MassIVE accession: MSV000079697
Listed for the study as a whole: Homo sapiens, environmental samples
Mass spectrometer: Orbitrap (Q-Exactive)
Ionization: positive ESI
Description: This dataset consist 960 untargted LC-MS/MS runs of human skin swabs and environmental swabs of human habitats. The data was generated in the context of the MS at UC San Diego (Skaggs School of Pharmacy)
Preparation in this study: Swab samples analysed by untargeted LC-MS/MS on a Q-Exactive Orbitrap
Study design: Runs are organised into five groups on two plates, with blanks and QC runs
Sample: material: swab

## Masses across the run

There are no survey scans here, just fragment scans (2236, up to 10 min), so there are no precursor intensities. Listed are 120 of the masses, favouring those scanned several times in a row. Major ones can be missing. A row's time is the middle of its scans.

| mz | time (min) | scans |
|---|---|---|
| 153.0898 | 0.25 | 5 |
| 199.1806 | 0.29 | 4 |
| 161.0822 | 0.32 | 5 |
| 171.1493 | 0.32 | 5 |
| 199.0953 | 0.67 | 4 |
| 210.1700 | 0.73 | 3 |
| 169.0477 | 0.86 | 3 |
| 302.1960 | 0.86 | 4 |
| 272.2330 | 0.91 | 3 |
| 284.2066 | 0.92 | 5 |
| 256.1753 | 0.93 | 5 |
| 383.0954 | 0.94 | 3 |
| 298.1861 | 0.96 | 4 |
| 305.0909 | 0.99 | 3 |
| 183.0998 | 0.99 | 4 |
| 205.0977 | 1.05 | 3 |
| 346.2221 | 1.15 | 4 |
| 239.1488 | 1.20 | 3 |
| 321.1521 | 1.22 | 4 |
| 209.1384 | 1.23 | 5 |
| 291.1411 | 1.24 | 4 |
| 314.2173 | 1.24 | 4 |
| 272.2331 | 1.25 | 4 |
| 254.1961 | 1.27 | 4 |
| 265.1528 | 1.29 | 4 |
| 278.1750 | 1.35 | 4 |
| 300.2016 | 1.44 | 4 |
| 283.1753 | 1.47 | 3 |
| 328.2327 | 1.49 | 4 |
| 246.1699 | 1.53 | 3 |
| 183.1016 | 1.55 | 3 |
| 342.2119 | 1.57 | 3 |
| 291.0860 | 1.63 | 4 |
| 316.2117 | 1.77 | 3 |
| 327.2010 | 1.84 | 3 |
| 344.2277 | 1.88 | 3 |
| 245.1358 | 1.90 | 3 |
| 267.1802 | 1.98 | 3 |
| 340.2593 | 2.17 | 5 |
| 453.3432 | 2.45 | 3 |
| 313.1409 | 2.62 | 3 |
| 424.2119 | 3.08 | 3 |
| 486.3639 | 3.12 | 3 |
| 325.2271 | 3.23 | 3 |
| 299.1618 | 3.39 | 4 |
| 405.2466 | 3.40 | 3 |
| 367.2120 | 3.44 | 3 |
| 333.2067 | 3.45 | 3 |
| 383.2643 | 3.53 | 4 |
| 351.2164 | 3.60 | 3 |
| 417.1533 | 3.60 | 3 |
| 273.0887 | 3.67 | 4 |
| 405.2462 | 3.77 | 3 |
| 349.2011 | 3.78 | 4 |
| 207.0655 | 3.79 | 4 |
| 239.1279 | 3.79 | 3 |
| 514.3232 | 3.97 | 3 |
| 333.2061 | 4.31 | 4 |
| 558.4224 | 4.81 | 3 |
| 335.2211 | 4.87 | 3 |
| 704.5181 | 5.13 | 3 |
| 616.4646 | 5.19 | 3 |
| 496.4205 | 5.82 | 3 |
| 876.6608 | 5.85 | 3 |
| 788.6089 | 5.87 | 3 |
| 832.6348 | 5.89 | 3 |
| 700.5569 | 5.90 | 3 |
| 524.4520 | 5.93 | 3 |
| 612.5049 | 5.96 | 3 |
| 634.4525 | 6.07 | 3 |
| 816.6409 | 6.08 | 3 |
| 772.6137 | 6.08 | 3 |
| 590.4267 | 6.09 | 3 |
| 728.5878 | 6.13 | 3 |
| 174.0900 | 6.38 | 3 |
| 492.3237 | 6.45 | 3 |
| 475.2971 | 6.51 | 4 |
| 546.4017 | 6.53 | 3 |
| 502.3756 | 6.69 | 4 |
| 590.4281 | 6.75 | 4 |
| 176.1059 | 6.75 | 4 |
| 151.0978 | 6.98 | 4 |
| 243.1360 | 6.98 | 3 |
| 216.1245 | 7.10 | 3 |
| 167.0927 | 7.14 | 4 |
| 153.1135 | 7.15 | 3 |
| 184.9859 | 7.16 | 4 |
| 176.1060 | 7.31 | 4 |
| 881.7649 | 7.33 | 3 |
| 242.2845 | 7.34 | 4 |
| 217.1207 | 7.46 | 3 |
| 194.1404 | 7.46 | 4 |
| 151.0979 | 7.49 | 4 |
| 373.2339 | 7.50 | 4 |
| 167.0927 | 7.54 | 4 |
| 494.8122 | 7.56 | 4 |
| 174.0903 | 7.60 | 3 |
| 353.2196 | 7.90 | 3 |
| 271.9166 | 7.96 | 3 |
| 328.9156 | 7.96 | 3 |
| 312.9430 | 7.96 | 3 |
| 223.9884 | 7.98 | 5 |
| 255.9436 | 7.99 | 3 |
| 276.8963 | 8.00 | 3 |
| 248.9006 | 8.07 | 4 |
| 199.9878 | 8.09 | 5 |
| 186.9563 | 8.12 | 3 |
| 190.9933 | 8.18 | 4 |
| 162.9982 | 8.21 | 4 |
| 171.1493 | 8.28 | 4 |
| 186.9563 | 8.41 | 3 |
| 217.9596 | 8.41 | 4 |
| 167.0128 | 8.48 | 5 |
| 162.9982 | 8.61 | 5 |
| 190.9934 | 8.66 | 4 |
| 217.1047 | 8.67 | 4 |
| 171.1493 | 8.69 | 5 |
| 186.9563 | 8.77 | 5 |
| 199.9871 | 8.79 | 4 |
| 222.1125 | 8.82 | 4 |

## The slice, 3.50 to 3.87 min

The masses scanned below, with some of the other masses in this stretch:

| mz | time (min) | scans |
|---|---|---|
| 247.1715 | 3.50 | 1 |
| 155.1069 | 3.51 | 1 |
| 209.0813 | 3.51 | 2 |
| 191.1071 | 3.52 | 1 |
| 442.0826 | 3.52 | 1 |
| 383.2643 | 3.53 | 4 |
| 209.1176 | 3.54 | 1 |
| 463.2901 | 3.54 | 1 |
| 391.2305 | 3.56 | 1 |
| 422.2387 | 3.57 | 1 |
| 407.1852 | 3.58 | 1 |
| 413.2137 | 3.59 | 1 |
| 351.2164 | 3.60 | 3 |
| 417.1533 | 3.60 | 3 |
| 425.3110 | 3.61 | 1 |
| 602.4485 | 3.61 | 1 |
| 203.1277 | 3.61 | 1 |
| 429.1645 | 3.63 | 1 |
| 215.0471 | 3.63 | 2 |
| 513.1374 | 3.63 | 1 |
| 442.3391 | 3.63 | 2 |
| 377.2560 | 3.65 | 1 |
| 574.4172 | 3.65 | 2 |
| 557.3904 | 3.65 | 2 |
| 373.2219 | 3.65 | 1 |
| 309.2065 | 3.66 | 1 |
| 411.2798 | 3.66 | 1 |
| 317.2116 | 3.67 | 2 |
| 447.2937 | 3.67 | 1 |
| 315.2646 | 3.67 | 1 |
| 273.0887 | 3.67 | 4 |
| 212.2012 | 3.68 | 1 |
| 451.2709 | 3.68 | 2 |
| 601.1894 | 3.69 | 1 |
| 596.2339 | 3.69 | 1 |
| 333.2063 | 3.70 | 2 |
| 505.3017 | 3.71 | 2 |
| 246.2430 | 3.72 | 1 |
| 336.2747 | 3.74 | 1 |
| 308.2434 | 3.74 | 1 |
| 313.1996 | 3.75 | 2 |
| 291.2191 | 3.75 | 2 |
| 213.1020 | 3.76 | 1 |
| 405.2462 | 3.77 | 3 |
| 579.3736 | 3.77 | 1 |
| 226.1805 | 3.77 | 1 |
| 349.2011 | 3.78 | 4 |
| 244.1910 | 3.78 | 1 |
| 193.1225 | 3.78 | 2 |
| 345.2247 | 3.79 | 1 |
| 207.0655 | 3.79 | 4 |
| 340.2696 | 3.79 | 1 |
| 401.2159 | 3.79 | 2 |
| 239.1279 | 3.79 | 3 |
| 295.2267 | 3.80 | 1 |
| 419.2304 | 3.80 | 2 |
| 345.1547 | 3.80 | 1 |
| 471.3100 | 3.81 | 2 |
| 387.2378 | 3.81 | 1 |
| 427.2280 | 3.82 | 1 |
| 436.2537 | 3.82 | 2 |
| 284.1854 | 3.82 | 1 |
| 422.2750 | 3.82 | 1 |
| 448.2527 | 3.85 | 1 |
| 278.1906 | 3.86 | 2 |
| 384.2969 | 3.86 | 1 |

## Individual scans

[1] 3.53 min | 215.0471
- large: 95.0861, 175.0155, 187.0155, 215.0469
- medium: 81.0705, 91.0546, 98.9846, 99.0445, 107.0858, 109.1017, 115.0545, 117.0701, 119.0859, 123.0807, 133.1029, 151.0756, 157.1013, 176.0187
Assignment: Ion C9H12O4P+, likely [M+H]+ of C9H11O4P; structure open. Confidence 0.86.
Peak formulas, by exact mass:
  m/z 81.0705 C6H9+
  m/z 91.0546 C7H7+
  m/z 95.0861 C7H11+
  m/z 98.9846 H4O4P+
  m/z 107.0858 C8H11+
  m/z 115.0545 C9H7+
  m/z 117.0701 C9H9+ (loss of H3PO4)
  m/z 119.0859 C9H11+ (loss of HO4P)
  m/z 123.0807 C8H11O+ (loss of CHO3P)
  m/z 175.0155 C6H8O4P+ (loss of C3H4)
  m/z 187.0155 C7H8O4P+ (loss of C2H4)
  m/z 215.0469 C9H12O4P+ precursor

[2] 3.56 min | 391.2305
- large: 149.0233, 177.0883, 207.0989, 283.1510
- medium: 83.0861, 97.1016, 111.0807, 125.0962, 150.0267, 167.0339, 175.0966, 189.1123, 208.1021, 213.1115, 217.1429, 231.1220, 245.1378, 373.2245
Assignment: Likely Hexa(methoxymethyl)melamine, COCN(COC)c1nc(N(COC)COC)nc(N(COC)COC)n1 (C15H30N6O6, [M+H]+). Confidence 0.87. Likely class: Organonitrogen compounds. A better scan would help confirm this.
Peak formulas, by exact mass:
  m/z 83.0861 C6H11+
  m/z 97.1016 C7H13+
  m/z 111.0807 C7H11O+
  m/z 125.0962 C8H13O+
  m/z 149.0233 C8H5O3+
  m/z 167.0339 C8H7O4+
  m/z 175.0966 C8H15O4+
  m/z 177.0883 C7H9N6+
  m/z 189.1123 C9H17O4+
  m/z 207.0989 C8H11N6O+
  m/z 213.1115 C11H17O4+
  m/z 217.1429 C11H21O4+
Ranked candidates for C15H30N6O6 [M+H]+:
  Hexa(methoxymethyl)melamine, COCN(COC)c1nc(N(COC)COC)nc(N(COC)COC)n1 0.87
  not listed 0.13

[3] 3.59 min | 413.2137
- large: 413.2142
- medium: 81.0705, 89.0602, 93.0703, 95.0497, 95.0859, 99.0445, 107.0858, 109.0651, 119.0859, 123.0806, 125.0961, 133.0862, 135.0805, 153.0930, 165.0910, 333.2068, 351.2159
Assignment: Appears at about the same time as scan 2, and together they fit one molecule, C15H30N6O6, as [M+H]+ there and [M+Na]+ here. From this scan alone: Ion formula probably C16H33N2O10+. The call may need more than this one scan. Confidence 0.53.
Peak formulas, by exact mass:
  m/z 81.0705 C6H9+
  m/z 89.0602 C4H9O2+
  m/z 93.0703 C7H9+
  m/z 95.0497 C6H7O+
  m/z 95.0859 C7H11+
  m/z 99.0445 C5H7O2+
  m/z 107.0858 C8H11+
  m/z 109.0651 C7H9O+
  m/z 119.0859 C9H11+
  m/z 123.0806 C8H11O+
  m/z 125.0961 C8H13O+
  m/z 135.0805 C9H11O+
  m/z 165.0910 C10H13O2+
  m/z 413.2142 C16H33N2O10+ precursor

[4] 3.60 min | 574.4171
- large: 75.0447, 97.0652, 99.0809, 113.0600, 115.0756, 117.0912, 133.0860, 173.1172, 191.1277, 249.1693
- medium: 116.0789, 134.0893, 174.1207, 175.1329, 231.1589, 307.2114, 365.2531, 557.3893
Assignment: Ion C27H60NO11+, likely [M+NH4]+ of C27H56O11; structure open. Confidence 0.95.
Peak formulas, by exact mass:
  m/z 75.0447 C3H7O2+
  m/z 97.0652 C6H9O+
  m/z 99.0809 C6H11O+
  m/z 113.0600 C6H9O2+
  m/z 115.0756 C6H11O2+
  m/z 117.0912 C6H13O2+
  m/z 173.1172 C9H17O3+
  m/z 175.1329 C9H19O3+
  m/z 191.1277 C9H19O4+
  m/z 231.1589 C12H23O4+
  m/z 249.1693 C12H25O5+
  m/z 307.2114 C15H31O6+
  m/z 557.3893 C27H57O11+ (loss of NH3)

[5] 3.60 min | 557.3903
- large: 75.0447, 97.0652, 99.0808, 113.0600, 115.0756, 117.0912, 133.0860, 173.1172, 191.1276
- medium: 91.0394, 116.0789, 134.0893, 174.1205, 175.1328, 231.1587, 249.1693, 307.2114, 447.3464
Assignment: Comes out with scan 4, and together they fit one molecule, C27H56O11, as [M+NH4]+ there and [M+H]+ here. That would make the ion C27H57O11+.
Peak formulas, by exact mass:
  m/z 75.0447 C3H7O2+
  m/z 91.0394 C3H7O3+
  m/z 97.0652 C6H9O+
  m/z 99.0808 C6H11O+
  m/z 113.0600 C6H9O2+
  m/z 115.0756 C6H11O2+
  m/z 117.0912 C6H13O2+
  m/z 173.1172 C9H17O3+
  m/z 175.1328 C9H19O3+
  m/z 191.1276 C9H19O4+
  m/z 231.1587 C12H23O4+
  m/z 249.1693 C12H25O5+
  m/z 307.2114 C15H31O6+

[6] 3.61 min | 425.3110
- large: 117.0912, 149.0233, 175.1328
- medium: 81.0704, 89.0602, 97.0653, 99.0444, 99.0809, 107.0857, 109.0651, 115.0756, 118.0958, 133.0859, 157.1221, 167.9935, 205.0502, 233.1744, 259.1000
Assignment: Likely PPG (7), CC(O)COC(C)COC(C)COC(C)COC(C)COC(C)COC(C)CO or a close isomer (C21H44O8, [M+H]+). Confidence 0.76. Likely class: Organooxygen compounds.
Peak formulas, by exact mass:
  m/z 81.0704 C6H9+
  m/z 89.0602 C4H9O2+
  m/z 97.0653 C6H9O+
  m/z 99.0444 C5H7O2+
  m/z 99.0809 C6H11O+
  m/z 107.0857 C8H11+
  m/z 109.0651 C7H9O+
  m/z 115.0756 C6H11O2+
  m/z 117.0912 C6H13O2+
  m/z 157.1221 C9H17O2+
  m/z 175.1328 C9H19O3+
  m/z 233.1744 C12H25O4+
Ranked candidates for C21H44O8 [M+H]+:
  PPG (7), CC(O)COC(C)COC(C)COC(C)COC(C)COC(C)COC(C)CO 0.33
  OCCCOCCCOCCCOCCCOCCCOCCCOCCCO 0.05
  CC(O)COCC(C)OCC(C)OCC(C)OCC(C)OCC(C)OCC(C)O 0.04
  not listed 0.58

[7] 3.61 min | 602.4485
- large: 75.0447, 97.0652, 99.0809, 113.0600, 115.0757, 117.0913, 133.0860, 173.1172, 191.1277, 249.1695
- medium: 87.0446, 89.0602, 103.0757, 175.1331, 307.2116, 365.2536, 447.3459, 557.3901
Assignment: Ion formula probably C29H64NO11+. Confidence 0.53.
Peak formulas, by exact mass:
  m/z 75.0447 C3H7O2+
  m/z 87.0446 C4H7O2+
  m/z 89.0602 C4H9O2+
  m/z 97.0652 C6H9O+
  m/z 99.0809 C6H11O+
  m/z 103.0757 C5H11O2+
  m/z 113.0600 C6H9O2+
  m/z 115.0757 C6H11O2+
  m/z 117.0913 C6H13O2+
  m/z 173.1172 C9H17O3+
  m/z 175.1331 C9H19O3+
  m/z 191.1277 C9H19O4+
  m/z 249.1695 C12H25O5+
  m/z 307.2116 C15H31O6+
  m/z 557.3901 C27H57O11+ (loss of C2H7N)

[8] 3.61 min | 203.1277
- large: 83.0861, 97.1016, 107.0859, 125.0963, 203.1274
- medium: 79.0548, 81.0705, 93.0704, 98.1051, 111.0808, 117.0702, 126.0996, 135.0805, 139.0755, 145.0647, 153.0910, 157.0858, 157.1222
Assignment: Tentatively COC(=O)CCCCCCCC(=O)O (C10H18O4, [M+H]+). Confidence 0.63.
Peak formulas, by exact mass:
  m/z 79.0548 C6H7+
  m/z 81.0705 C6H9+
  m/z 83.0861 C6H11+
  m/z 93.0704 C7H9+
  m/z 97.1016 C7H13+
  m/z 107.0859 C8H11+
  m/z 111.0808 C7H11O+ (loss of C3H8O3)
  m/z 117.0702 C9H9+
  m/z 125.0963 C8H13O+ (loss of C2H6O3)
  m/z 135.0805 C9H11O+
  m/z 139.0755 C8H11O2+
  m/z 153.0910 C9H13O2+
  m/z 157.0858 C8H13O3+ (loss of C2H6O)
  m/z 157.1222 C9H17O2+ (loss of CH2O2)
  m/z 203.1274 C10H19O4+ precursor
Ranked candidates for C10H18O4 [M+H]+:
  COC(=O)CCCCCCCC(=O)O 0.63
  Sebacic acid, O=C(O)CCCCCCCCC(=O)O 0.09
  not listed 0.28

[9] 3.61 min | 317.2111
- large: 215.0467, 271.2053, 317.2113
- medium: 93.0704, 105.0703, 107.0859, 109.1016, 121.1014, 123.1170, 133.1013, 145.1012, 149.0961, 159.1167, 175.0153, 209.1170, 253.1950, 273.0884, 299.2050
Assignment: Ion C20H29O3+, likely [M+H]+ of C20H28O3; structure open. Confidence 0.82. Likely class: Prenol lipids.
Peak formulas, by exact mass:
  m/z 93.0704 C7H9+
  m/z 105.0703 C8H9+
  m/z 107.0859 C8H11+
  m/z 109.1016 C8H13+
  m/z 121.1014 C9H13+
  m/z 123.1170 C9H15+
  m/z 145.1012 C11H13+
  m/z 149.0961 C10H13O+
  m/z 159.1167 C12H15+
  m/z 209.1170 C12H17O3+
  m/z 253.1950 C19H25+ (loss of CH2O2 + H2O)
  m/z 271.2053 C19H27O+ (loss of CH2O2)
  m/z 317.2113 C20H29O3+ precursor

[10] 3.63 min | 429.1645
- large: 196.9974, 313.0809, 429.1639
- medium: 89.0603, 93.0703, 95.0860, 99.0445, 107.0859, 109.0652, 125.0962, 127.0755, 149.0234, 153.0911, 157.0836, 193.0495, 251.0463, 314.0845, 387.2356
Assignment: Low-mass fragments fit 127.0755 C7H11O2+, 125.0962 C8H13O+, 109.0652 C7H9O+, 107.0859 C8H11+, 99.0445 C5H7O2+, 95.0860 C7H11+, 93.0703 C7H9+, 89.0603 C4H9O2+. No confident formula. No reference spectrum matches.

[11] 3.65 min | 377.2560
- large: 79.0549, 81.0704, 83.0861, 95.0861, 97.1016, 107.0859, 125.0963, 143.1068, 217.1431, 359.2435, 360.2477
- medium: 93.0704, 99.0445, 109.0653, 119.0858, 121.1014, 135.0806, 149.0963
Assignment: Low-mass fragments fit 149.0963 C10H13O+, 143.1068 C8H15O2+, 135.0806 C9H11O+, 125.0963 C8H13O+, 121.1014 C9H13+, 119.0858 C9H11+, 109.0653 C7H9O+, 107.0859 C8H11+, 99.0445 C5H7O2+, 97.1016 C7H13+, 95.0861 C7H11+, 93.0704 C7H9+, 83.0861 C6H11+, 81.0704 C6H9+, 79.0549 C6H7+. Tentative formulas, best first: C20H33N4O3+, score 0.46. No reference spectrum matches.

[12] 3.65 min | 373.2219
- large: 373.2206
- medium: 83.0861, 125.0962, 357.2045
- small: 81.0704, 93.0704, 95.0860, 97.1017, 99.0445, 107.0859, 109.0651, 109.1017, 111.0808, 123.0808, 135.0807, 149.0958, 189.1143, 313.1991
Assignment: Low-mass fragments fit 135.0807 C9H11O+, 125.0962 C8H13O+, 123.0808 C8H11O+, 111.0808 C7H11O+, 109.1017 C8H13+, 109.0651 C7H9O+, 107.0859 C8H11+, 99.0445 C5H7O2+, 97.1017 C7H13+, 95.0860 C7H11+, 93.0704 C7H9+, 83.0861 C6H11+, 81.0704 C6H9+. No confident formula. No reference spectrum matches.

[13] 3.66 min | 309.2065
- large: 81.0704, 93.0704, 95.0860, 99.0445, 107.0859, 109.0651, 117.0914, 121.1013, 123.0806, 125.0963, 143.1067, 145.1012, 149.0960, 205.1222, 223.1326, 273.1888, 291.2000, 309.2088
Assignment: Low-mass fragments fit 149.0960 C10H13O+, 145.1012 C11H13+, 143.1067 C8H15O2+, 125.0963 C8H13O+, 123.0806 C8H11O+, 121.1013 C9H13+, 117.0914 C6H13O2+, 109.0651 C7H9O+, 107.0859 C8H11+, 99.0445 C5H7O2+, 95.0860 C7H11+, 93.0704 C7H9+, 81.0704 C6H9+. No confident formula. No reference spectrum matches.

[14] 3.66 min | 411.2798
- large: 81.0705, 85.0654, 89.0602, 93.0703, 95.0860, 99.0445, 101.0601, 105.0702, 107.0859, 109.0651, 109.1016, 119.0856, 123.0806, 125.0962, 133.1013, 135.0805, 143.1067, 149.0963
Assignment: Low-mass fragments fit 149.0963 C10H13O+, 143.1067 C8H15O2+, 135.0805 C9H11O+, 125.0962 C8H13O+, 123.0806 C8H11O+, 119.0856 C9H11+, 109.1016 C8H13+, 109.0651 C7H9O+, 107.0859 C8H11+, 105.0702 C8H9+, 101.0601 C5H9O2+, 99.0445 C5H7O2+, 95.0860 C7H11+, 93.0703 C7H9+, 89.0602 C4H9O2+, 85.0654 C5H9O+, 81.0705 C6H9+. Often a marker: 89.0602 (polyethylene glycol unit); isomers are possible. No confident formula. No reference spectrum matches.

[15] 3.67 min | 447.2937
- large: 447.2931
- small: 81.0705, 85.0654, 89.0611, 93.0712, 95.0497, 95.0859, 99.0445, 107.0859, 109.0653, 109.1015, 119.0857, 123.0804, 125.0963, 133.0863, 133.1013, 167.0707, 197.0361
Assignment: Appears at about the same time as scan 6, and together they fit one molecule, C21H44O8, as [M+H]+ there and [M+Na]+ here. So this ion is probably C21H44NaO8+.
Peak formulas, by exact mass:
  m/z 81.0705 C6H9+
  m/z 85.0654 C5H9O+
  m/z 95.0497 C6H7O+
  m/z 95.0859 C7H11+
  m/z 99.0445 C5H7O2+
  m/z 107.0859 C8H11+
  m/z 109.0653 C7H9O+
  m/z 109.1015 C8H13+
  m/z 119.0857 C9H11+
  m/z 123.0804 C8H11O+
  m/z 125.0963 C8H13O+
  m/z 167.0707 C9H11O3+
  m/z 447.2931 C21H44NaO8+ precursor

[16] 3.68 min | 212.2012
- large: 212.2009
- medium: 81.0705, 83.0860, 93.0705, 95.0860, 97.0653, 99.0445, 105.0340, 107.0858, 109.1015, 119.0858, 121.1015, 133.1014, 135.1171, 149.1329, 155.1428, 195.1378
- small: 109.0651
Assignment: Ion C13H26NO+, likely [M+H]+ of C13H25NO; structure open.

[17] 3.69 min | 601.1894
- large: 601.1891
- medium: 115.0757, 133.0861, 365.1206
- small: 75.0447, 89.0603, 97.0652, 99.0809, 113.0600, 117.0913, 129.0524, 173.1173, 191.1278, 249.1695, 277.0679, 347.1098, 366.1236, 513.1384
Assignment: Tentatively O=C(OCCOCCO)c1ccccc1C(=O)OCCOCCOC(=O)c1ccccc1C(=O)OCCOCCO (C28H34O13, [M+Na]+). A better scan would help confirm this. Confidence 0.54.
Peak formulas, by exact mass:
  m/z 75.0447 C3H7O2+
  m/z 89.0603 C4H9O2+
  m/z 97.0652 C6H9O+
  m/z 99.0809 C6H11O+
  m/z 113.0600 C6H9O2+
  m/z 115.0757 C6H11O2+
  m/z 117.0913 C6H13O2+
  m/z 129.0524 C4H10NaO3+
  m/z 173.1173 C9H17O3+
  m/z 191.1278 C9H19O4+
  m/z 249.1695 C12H25O5+
  m/z 277.0679 C12H14NaO6+
  m/z 347.1098 C16H20NaO7+
  m/z 365.1206 C16H22NaO8+
  m/z 601.1891 C28H34NaO13+ precursor
Ranked candidates for C28H34O13 [M+Na]+:
  O=C(OCCOCCO)c1ccccc1C(=O)OCCOCCOC(=O)c1ccccc1C(=O)OCCOCCO 0.54
  not listed 0.46

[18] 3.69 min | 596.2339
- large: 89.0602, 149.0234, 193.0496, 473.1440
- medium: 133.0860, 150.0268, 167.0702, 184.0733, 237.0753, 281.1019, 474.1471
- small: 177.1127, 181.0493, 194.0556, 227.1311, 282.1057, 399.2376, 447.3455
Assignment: Appears at about the same time as scan 17, and the two masses fit one molecule, C28H34O13, as [M+Na]+ there and [M+NH4]+ here. So this ion is probably C28H38NO13+.
Peak formulas, by exact mass:
  m/z 89.0602 C4H9O2+
  m/z 149.0234 C8H5O3+
  m/z 167.0702 C9H11O3+
  m/z 193.0496 C10H9O4+
  m/z 237.0753 C12H13O5+
  m/z 281.1019 C14H17O6+

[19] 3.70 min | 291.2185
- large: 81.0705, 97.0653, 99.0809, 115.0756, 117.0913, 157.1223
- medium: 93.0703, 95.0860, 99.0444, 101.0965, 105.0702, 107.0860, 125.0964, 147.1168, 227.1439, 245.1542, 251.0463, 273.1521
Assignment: Low-mass fragments fit 157.1223 C9H17O2+, 117.0913 C6H13O2+, 115.0756 C6H11O2+, 101.0965 C6H13O+, 99.0809 C6H11O+, 81.0705 C6H9+. No confident formula. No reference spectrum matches.

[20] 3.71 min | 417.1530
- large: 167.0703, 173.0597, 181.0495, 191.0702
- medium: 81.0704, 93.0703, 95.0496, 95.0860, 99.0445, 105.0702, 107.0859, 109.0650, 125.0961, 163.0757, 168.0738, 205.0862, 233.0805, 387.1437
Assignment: Ion formula probably C22H25O8+. A better scan would help confirm this. Confidence 0.75.
Peak formulas, by exact mass:
  m/z 81.0704 C6H9+
  m/z 93.0703 C7H9+
  m/z 95.0496 C6H7O+
  m/z 95.0860 C7H11+
  m/z 99.0445 C5H7O2+
  m/z 105.0702 C8H9+
  m/z 107.0859 C8H11+
  m/z 109.0650 C7H9O+
  m/z 125.0961 C8H13O+
  m/z 163.0757 C10H11O2+
  m/z 167.0703 C9H11O3+
  m/z 173.0597 C11H9O2+
  m/z 181.0495 C9H9O4+
  m/z 191.0702 C11H11O3+
  m/z 205.0862 C12H13O3+
  m/z 233.0805 C13H13O4+
  m/z 387.1437 C21H23O7+ (loss of CH2O)

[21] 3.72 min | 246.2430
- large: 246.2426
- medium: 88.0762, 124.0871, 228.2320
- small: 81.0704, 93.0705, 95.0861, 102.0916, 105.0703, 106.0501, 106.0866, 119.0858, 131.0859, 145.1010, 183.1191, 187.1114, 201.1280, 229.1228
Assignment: Ion formula C14H32NO2+; adduct and structure open. Confidence 0.97.
Peak formulas, by exact mass:
  m/z 81.0704 C6H9+
  m/z 93.0705 C7H9+
  m/z 95.0861 C7H11+
  m/z 228.2320 C14H30NO+ (loss of H2O)
  m/z 246.2426 C14H32NO2+ precursor

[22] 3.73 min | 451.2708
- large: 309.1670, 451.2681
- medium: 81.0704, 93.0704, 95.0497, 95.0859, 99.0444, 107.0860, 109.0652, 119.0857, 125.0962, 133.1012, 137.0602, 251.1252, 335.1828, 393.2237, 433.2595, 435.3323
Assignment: Low-mass fragments fit 137.0602 C8H9O2+, 125.0962 C8H13O+, 119.0857 C9H11+, 109.0652 C7H9O+, 107.0860 C8H11+, 99.0444 C5H7O2+, 95.0859 C7H11+, 95.0497 C6H7O+, 93.0704 C7H9+, 81.0704 C6H9+. No confident formula. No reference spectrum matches.

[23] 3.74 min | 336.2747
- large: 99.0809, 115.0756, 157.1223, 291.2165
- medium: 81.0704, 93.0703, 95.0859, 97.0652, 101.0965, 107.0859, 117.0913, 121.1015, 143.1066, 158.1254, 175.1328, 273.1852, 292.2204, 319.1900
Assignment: Neutral losses: C2H7N to 291.2165. Tentative formulas, best first: C17H38NO5+, score 0.69. If C17H38NO5+: fragment formulas: 291.2165 C15H31O5+, 175.1328 C9H19O3+, 157.1223 C9H17O2+, 143.1066 C8H15O2+, 121.1015 C9H13+, 117.0913 C6H13O2+, 115.0756 C6H11O2+, 107.0859 C8H11+, 101.0965 C6H13O+, 99.0809 C6H11O+, 97.0652 C6H9O+, 95.0859 C7H11+, 93.0703 C7H9+, 81.0704 C6H9+. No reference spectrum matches.

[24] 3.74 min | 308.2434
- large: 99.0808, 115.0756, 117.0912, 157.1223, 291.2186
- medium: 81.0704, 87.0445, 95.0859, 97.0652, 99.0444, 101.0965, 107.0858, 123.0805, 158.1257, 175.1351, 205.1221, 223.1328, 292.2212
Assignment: Ion C15H34NO5+, likely [M+NH4]+ of C15H30O5; structure open. Confidence 0.87.
Peak formulas, by exact mass:
  m/z 81.0704 C6H9+
  m/z 87.0445 C4H7O2+
  m/z 95.0859 C7H11+
  m/z 97.0652 C6H9O+
  m/z 99.0444 C5H7O2+
  m/z 99.0808 C6H11O+
  m/z 101.0965 C6H13O+
  m/z 107.0858 C8H11+
  m/z 115.0756 C6H11O2+
  m/z 117.0912 C6H13O2+
  m/z 123.0805 C8H11O+
  m/z 157.1223 C9H17O2+

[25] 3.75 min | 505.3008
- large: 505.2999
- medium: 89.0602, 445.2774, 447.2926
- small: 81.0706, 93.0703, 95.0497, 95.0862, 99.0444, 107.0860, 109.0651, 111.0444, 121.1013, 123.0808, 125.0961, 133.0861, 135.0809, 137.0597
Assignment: Low-mass fragments fit 135.0809 C9H11O+, 125.0961 C8H13O+, 123.0808 C8H11O+, 121.1013 C9H13+, 111.0444 C6H7O2+, 109.0651 C7H9O+, 107.0860 C8H11+, 99.0444 C5H7O2+, 95.0862 C7H11+, 95.0497 C6H7O+, 93.0703 C7H9+, 89.0602 C4H9O2+, 81.0706 C6H9+. Often a marker: 89.0602 (polyethylene glycol unit); isomers are possible. No confident formula. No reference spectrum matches.

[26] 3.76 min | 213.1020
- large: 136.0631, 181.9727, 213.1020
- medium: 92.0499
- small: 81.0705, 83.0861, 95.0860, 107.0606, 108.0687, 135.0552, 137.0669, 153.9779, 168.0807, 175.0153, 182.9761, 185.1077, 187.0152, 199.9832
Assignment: Ion formula C13H13N2O+; adduct and structure open.

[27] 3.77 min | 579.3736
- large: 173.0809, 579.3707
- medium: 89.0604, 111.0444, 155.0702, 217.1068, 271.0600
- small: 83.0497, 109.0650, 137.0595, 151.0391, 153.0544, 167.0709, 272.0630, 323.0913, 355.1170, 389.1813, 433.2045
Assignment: Ion formula probably C27H56NaO11+. This ion alone may not settle the call. Confidence 0.56.
Peak formulas, by exact mass:
  m/z 83.0497 C5H7O+
  m/z 89.0604 C4H9O2+
  m/z 109.0650 C7H9O+
  m/z 111.0444 C6H7O2+
  m/z 137.0595 C8H9O2+
  m/z 151.0391 C8H7O3+
  m/z 153.0544 C8H9O3+
  m/z 155.0702 C8H11O3+
  m/z 167.0709 C9H11O3+
  m/z 173.0809 C8H13O4+
  m/z 217.1068 C10H17O5+
  m/z 579.3707 C27H56NaO11+ precursor

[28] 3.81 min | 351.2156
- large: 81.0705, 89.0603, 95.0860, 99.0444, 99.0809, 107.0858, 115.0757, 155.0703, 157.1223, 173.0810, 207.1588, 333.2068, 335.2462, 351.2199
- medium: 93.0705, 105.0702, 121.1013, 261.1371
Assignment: Neutral losses: H2O to 333.2068. Tentative formulas, best first: C20H31O5+, score 0.89. If C20H31O5+: assigned ions: 333.2068 C20H29O4+, 207.1588 C10H23O4+, 173.0810 C8H13O4+, 157.1223 C9H17O2+, 155.0703 C8H11O3+, 121.1013 C9H13+, 115.0757 C6H11O2+, 107.0858 C8H11+, 105.0702 C8H9+, 99.0809 C6H11O+, 99.0444 C5H7O2+, 95.0860 C7H11+, 93.0705 C7H9+, 81.0705 C6H9+. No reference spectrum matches.

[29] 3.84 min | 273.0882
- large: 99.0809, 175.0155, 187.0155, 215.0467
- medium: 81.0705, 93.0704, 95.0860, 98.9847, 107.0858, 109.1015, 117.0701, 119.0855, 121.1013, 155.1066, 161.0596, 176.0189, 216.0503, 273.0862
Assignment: Ion formula probably C12H18O5P+. A better scan would help confirm this. Confidence 0.70.
Peak formulas, by exact mass:
  m/z 81.0705 C6H9+
  m/z 93.0704 C7H9+
  m/z 95.0860 C7H11+
  m/z 98.9847 H4O4P+
  m/z 99.0809 C6H11O+
  m/z 107.0858 C8H11+
  m/z 109.1015 C8H13+
  m/z 117.0701 C9H9+
  m/z 119.0855 C9H11+
  m/z 121.1013 C9H13+
  m/z 155.1066 C9H15O2+
  m/z 161.0596 C10H9O2+
  m/z 175.0155 C6H8O4P+ (loss of C6H10O)
  m/z 187.0155 C7H8O4P+ (loss of C5H10O)
  m/z 215.0467 C9H12O4P+ (loss of C3H6O)
  m/z 273.0862 C12H18O5P+ precursor

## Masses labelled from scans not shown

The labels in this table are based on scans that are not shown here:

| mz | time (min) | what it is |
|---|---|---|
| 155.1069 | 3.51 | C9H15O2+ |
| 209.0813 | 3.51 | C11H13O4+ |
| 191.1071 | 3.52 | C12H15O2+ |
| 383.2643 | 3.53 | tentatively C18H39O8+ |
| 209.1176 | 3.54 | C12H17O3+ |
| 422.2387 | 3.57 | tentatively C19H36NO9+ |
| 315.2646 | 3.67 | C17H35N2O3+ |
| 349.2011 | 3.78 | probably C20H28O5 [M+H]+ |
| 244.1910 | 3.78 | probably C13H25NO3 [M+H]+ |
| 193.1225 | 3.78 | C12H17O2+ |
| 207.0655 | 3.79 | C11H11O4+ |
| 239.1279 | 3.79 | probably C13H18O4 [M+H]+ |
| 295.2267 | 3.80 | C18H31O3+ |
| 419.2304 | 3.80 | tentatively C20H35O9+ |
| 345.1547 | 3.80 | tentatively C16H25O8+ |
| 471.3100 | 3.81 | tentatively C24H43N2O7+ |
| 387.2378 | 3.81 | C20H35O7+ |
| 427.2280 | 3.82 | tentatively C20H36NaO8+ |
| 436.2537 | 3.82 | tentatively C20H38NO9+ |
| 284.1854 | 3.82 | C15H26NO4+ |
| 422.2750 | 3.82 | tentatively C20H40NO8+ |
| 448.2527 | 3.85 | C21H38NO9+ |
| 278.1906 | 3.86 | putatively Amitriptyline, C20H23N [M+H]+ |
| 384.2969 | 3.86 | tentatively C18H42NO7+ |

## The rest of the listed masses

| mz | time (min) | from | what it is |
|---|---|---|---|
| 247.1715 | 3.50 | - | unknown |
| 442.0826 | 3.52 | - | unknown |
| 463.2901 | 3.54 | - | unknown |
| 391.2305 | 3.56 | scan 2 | likely Hexa(methoxymethyl)melamine, C15H30N6O6 [M+H]+, usually a lab contaminant |
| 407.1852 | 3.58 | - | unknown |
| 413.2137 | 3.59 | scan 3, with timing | tentatively C16H33N2O10+, though it may just be [M+Na]+ of the molecule that gives 391.2305 (likely Hexa(methoxymethyl)melamine), usually a lab contaminant |
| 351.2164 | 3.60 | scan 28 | unknown |
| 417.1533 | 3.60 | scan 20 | tentatively C22H25O8+ |
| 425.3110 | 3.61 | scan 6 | likely PPG (7) or an isomer, C21H44O8 [M+H]+, usually a lab contaminant |
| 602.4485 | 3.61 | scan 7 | tentatively C29H64NO11+ |
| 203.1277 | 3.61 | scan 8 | tentatively COC(=O)CCCCCCCC(=O)O, C10H18O4 [M+H]+ |
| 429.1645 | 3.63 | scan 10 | unknown |
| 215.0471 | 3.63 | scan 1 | probably C9H11O4P [M+H]+ |
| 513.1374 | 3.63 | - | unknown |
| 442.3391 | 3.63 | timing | probably [M+NH4]+ of the molecule that gives 425.3110 (likely PPG (7) or an isomer), usually a lab contaminant |
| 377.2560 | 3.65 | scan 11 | unknown |
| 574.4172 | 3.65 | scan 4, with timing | probably [M+NH4]+ of the molecule that gives 557.3904 (C27H56O11) |
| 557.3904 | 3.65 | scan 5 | probably C27H56O11 [M+H]+ |
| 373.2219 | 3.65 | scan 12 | unknown |
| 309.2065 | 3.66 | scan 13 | unknown |
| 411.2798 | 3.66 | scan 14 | unknown |
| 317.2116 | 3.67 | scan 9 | probably C20H28O3 [M+H]+ |
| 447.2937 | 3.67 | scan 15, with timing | probably [M+Na]+ of the molecule that gives 425.3110 (likely PPG (7) or an isomer), usually a lab contaminant |
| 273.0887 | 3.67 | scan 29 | tentatively C12H18O5P+ |
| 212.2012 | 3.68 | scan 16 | probably C13H25NO [M+H]+ |
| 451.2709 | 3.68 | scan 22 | unknown |
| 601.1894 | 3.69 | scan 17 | tentatively O=C(OCCOCCO)c1ccccc1C(=O)OCCOCCOC(=O)c1ccccc1C(=O)OCCOCCO, C28H34O13 [M+Na]+, usually a lab contaminant |
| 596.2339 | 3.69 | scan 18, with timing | probably [M+NH4]+ of the molecule that gives 601.1894 (C28H34O13), usually a lab contaminant |
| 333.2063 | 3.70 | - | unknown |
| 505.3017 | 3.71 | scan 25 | unknown |
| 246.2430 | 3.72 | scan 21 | C14H32NO2+ |
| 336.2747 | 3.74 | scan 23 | unknown |
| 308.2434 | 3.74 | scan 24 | probably C15H30O5 [M+NH4]+ |
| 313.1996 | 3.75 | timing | probably [M+Na]+ of the molecule that gives 308.2434 (C15H30O5) |
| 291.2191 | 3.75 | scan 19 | unknown |
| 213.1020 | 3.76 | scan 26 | probably C13H13N2O+ |
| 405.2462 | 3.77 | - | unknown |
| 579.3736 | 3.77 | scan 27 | tentatively C27H56NaO11+ |
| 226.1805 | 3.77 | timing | probably [M+H-H2O]+ of the molecule that gives 244.1910 (C13H25NO3) |
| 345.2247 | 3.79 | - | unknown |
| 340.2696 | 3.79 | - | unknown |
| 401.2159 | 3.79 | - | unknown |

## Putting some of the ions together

- At 3.61 min, 3 masses probably come from one molecule, likely PPG (7) or an isomer (C21H44O8), usually a lab contaminant: 425.3110 [M+H]+, 447.2937 [M+Na]+ and 442.3391 [M+NH4]+.
- At 3.65 min, 2 masses probably come from one molecule, C27H56O11: 557.3904 [M+H]+ and 574.4172 [M+NH4]+.
- At 3.69 min, 2 masses probably come from one molecule, tentatively O=C(OCCOCCO)c1ccccc1C(=O)OCCOCCOC(=O)c1ccccc1C(=O)OCCOCCO (C28H34O13), usually a lab contaminant: 601.1894 [M+Na]+ and 596.2339 [M+NH4]+.
- At 3.74 min, 2 masses probably come from one molecule, C15H30O5: 308.2434 [M+NH4]+ and 313.1996 [M+Na]+.
- At 3.78 min, 2 masses probably come from one molecule, C13H25NO3: 244.1910 [M+H]+ and 226.1805 [M+H-H2O]+.